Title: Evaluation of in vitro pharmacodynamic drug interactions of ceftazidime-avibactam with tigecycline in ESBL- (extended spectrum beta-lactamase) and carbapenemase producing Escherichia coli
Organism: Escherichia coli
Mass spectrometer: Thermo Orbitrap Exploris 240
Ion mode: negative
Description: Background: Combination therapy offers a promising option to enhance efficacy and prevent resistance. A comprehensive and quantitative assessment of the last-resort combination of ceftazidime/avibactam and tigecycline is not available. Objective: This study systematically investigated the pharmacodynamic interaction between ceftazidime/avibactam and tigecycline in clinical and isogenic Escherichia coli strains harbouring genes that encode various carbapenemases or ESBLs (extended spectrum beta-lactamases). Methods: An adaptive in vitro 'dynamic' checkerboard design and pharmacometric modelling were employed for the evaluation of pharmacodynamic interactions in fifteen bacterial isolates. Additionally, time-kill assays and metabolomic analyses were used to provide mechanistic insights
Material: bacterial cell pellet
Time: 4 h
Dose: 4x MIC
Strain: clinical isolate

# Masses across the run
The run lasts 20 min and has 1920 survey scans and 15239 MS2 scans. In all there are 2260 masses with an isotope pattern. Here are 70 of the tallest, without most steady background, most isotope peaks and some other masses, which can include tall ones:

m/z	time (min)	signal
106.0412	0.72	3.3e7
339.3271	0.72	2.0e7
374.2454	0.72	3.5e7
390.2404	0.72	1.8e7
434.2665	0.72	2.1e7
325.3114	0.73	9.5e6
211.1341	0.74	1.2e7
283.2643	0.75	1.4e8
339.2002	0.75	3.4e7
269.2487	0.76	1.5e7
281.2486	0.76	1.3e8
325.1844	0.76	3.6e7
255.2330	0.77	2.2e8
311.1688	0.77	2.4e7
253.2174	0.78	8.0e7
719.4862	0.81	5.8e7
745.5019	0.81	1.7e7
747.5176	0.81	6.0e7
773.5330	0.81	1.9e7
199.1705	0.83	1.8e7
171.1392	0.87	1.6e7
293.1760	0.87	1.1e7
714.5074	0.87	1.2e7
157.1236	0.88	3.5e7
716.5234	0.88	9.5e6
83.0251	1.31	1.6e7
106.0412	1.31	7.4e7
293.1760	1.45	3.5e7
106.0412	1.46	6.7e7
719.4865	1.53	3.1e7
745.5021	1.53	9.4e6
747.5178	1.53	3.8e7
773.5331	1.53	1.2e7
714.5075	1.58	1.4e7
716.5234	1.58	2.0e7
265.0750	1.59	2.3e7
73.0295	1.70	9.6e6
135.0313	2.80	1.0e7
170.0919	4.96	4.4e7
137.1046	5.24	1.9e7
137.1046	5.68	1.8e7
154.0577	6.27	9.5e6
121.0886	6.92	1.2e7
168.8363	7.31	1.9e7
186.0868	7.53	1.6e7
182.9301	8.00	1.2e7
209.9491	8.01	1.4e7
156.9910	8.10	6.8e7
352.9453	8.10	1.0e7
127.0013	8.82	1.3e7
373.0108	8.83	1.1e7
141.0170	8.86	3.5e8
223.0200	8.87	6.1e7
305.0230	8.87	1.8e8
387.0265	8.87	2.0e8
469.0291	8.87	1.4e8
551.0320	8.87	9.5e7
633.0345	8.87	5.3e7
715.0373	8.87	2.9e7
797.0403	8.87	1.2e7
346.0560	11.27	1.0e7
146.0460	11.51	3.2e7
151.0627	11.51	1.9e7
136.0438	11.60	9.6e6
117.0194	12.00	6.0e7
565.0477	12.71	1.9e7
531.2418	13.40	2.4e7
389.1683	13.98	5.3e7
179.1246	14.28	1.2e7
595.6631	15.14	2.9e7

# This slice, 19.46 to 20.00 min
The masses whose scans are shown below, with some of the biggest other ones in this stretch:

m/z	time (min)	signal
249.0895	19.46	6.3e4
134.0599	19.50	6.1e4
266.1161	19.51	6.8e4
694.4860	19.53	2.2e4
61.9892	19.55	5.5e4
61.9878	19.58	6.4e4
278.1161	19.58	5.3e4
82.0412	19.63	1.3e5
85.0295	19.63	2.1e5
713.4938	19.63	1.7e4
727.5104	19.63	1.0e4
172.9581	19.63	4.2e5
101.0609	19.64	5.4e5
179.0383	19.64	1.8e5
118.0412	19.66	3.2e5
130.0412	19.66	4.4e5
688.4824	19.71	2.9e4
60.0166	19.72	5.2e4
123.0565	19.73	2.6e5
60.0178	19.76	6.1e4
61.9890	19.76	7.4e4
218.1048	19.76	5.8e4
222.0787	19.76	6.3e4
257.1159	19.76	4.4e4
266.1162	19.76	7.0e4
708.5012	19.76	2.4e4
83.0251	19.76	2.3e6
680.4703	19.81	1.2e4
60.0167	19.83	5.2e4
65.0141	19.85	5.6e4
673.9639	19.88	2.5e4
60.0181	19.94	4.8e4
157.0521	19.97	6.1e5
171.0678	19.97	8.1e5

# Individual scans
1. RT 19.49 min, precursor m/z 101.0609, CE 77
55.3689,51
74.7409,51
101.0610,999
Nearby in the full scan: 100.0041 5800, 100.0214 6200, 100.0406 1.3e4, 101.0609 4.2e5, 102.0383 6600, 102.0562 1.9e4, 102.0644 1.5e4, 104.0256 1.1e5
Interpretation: Best ion formula, uncertain: C5H9O2-. This scan alone may not settle the call.

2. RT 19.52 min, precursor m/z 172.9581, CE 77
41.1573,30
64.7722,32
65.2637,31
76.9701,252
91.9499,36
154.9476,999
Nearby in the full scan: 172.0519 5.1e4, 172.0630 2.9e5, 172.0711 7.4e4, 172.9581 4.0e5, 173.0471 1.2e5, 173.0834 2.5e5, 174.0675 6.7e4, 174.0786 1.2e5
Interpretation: Best ion formula, uncertain: C2H5O5S2-. This scan alone may not settle the call. Confidence 0.70. The spectrum may be mixed.
Annotated peaks: m/z 76.9701 CHO2S- (CH4O3S lost); m/z 154.9476 C2H3O4S2- (H2O lost)

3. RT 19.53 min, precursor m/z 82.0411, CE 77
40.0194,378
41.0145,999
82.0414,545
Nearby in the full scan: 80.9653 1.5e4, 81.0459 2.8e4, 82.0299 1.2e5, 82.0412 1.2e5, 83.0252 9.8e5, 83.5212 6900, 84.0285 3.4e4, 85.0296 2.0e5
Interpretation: Ion formula C3H4N3-; adduct and structure open. Confidence 1.00.
Annotated peaks: m/z 40.0194 C2H2N- (CH2N2 lost); m/z 82.0414 C3H4N3- precursor

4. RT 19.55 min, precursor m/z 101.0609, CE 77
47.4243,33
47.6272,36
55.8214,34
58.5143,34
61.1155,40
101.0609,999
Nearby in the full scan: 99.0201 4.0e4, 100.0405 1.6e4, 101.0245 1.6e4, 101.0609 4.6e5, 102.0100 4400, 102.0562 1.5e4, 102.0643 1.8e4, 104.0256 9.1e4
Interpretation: Best ion formula, uncertain: C5H9O2-. This scan alone may not settle the call.

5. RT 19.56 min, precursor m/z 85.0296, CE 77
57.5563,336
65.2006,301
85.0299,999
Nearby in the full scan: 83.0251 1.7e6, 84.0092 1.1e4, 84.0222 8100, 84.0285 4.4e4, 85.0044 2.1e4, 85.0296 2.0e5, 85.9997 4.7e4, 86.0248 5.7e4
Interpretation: Best ion formula, uncertain: C4H5O2-. This scan alone may not settle the call.

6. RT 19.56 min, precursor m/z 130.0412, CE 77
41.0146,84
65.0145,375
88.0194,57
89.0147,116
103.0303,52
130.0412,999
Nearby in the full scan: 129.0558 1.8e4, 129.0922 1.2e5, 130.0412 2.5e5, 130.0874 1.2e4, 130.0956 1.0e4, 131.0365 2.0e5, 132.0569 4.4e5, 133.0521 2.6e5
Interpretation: Ion formula C7H4N3-; adduct and structure open. Confidence 1.00.
Annotated peaks: m/z 65.0145 C3HN2- (C4H3N lost); m/z 130.0412 C7H4N3- precursor

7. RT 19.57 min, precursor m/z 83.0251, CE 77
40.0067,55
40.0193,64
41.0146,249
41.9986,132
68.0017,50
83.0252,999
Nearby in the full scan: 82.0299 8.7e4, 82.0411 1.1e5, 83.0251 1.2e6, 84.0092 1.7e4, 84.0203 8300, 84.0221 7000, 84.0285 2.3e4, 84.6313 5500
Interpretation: Ion formula C3H3N2O-; adduct and structure open. Confidence 1.00.
Annotated peaks: m/z 40.0193 C2H2N- (HNCO lost); m/z 41.9986 CNO- (C2H3N lost); m/z 68.0017 C2N2O-•; m/z 83.0252 C3H3N2O- precursor

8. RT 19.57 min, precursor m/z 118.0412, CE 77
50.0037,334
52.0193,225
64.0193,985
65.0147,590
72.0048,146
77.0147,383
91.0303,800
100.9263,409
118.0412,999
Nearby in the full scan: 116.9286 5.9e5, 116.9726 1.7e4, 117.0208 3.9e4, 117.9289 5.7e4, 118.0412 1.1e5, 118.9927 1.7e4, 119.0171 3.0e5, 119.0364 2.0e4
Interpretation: Ion formula C6H4N3-; adduct and structure open. Confidence 1.00.
Annotated peaks: m/z 50.0037 C3N- (C3H4N2 lost); m/z 52.0193 C3H2N- (C3H2N2 lost); m/z 64.0193 C4H2N- (C2H2N2 lost); m/z 65.0147 C3HN2- (C3H3N lost); m/z 77.0147 C4HN2- (C2H3N lost); m/z 91.0303 C5H3N2- (HCN lost); m/z 118.0412 C6H4N3- precursor

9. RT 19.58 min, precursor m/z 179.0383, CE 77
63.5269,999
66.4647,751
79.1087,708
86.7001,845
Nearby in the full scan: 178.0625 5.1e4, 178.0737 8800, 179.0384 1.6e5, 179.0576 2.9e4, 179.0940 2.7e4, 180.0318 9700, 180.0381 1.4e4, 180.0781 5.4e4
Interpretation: Ion formula C6H11O4S-; adduct and structure open. This scan alone may not settle the call. Some main peaks are unassigned, so the spectrum may be mixed.

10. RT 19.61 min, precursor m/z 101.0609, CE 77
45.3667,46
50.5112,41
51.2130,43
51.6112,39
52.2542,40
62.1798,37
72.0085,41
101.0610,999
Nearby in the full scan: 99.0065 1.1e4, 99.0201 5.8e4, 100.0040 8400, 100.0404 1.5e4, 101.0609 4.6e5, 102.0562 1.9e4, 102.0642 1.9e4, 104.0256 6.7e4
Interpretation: Ion formula C5H9O2-; adduct and structure open. This scan alone may not settle the call.

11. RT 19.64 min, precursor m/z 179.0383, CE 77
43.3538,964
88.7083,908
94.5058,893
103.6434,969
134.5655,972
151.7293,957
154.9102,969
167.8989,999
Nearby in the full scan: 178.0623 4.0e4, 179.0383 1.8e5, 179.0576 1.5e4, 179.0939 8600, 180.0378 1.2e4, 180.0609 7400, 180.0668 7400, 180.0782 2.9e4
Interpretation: Ion formula C6H11O4S-; adduct and structure open. This scan alone may not settle the call. Some main peaks are unassigned, so the spectrum may be mixed.

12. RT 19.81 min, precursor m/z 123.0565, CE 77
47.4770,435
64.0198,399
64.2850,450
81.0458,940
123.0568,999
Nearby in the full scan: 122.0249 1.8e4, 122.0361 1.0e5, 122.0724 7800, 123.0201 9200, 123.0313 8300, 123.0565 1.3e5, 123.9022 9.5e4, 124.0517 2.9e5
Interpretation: Likely formula C6H8N2O ([M-H]-, ion C6H7N2O-). This scan alone may not settle the call. Confidence 0.92.
Chance of each structure for C6H8N2O [M-H]-: N-[(E)-1-cyanoprop-1-en-2-yl]acetamide, CC(=O)NC(C)=CC#N: 12%; 2,6-dimethyl-5H-pyrimidin-4-one, CC1=NC(C)=NC(=O)C1: 9%; N-(2H-pyrrol-5-yl)acetamide, CC(=O)NC1=NCC=C1: 4%; not listed: 75%
Annotated peaks: m/z 64.0198 C4H2N- (C2H5NO lost); m/z 81.0458 C4H5N2- (C2H2O lost); m/z 123.0568 C6H7N2O- precursor

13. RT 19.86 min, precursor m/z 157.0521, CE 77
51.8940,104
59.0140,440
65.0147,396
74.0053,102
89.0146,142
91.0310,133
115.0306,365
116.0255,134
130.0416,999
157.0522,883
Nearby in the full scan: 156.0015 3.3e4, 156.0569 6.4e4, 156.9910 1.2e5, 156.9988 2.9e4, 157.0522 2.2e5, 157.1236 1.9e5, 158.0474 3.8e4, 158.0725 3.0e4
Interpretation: Likely formula C8H6N4 ([M-H]-, ion C8H5N4-). Confidence 0.91.
Chance of each structure for C8H6N4 [M-H]-: [3-(cyanoamino)phenyl]cyanamide, N#CNc1cccc(NC#N)c1: 6%; [2-(cyanoamino)phenyl]cyanamide, N#CNc1ccccc1NC#N: 6%; quinoxaline-2,3-diimine, N=C1N=c2ccccc2=NC1=N: 5%; [4-(cyanoamino)phenyl]cyanamide, N#CNc1ccc(NC#N)cc1: 4%; not listed: 79%
Annotated peaks: m/z 65.0147 C3HN2- (C5H4N2 lost); m/z 91.0310 C5H3N2- (C3H2N2 lost); m/z 130.0416 C7H4N3- (HCN lost); m/z 157.0522 C8H5N4- precursor

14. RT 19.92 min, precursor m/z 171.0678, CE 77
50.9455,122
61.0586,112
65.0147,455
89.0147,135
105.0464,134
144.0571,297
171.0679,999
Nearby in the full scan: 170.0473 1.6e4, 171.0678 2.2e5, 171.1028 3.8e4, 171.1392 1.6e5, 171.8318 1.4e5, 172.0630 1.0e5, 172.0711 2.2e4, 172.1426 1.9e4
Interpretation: Ion formula C9H7N4-; adduct and structure open. Confidence 1.00.
Annotated peaks: m/z 65.0147 C3HN2-; m/z 105.0464 C6H5N2- (C3H2N2 lost); m/z 144.0571 C8H6N3- (HCN lost); m/z 171.0679 C9H7N4- precursor

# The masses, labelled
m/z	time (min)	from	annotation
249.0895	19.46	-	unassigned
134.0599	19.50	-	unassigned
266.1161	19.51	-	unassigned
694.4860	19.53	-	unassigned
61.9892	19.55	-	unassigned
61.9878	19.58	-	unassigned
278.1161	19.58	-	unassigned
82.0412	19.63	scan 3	C3H4N3-
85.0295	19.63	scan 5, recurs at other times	tentatively C4H5O2- (perhaps background, or a peak's tail)
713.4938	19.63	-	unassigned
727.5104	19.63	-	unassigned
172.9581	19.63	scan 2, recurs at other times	tentatively C2H5O5S2- (the spectrum may be mixed) (perhaps background, or a peak's tail)
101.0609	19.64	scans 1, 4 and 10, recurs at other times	tentatively C5H9O2- (perhaps background, or a peak's tail)
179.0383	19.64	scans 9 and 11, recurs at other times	probably C6H11O4S- (the spectrum may be mixed) (perhaps background, or a peak's tail)
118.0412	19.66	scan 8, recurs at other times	C6H4N3- (perhaps background, or a peak's tail)
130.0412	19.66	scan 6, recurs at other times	C7H4N3- (perhaps background, or a peak's tail)
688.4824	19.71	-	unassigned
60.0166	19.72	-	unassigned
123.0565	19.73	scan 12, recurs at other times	probably C6H8N2O [M-H]- (perhaps background, or a peak's tail)
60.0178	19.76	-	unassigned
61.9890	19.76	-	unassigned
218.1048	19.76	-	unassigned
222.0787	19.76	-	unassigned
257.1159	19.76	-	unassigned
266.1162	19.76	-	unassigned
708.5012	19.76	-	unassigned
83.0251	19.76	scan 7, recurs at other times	C3H3N2O- (perhaps background, or a peak's tail)
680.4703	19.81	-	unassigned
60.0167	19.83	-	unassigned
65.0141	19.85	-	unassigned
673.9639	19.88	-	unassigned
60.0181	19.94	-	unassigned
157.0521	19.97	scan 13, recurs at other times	probably C8H6N4 [M-H]- (perhaps background, or a peak's tail)
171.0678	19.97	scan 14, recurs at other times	C9H7N4- (perhaps background, or a peak's tail)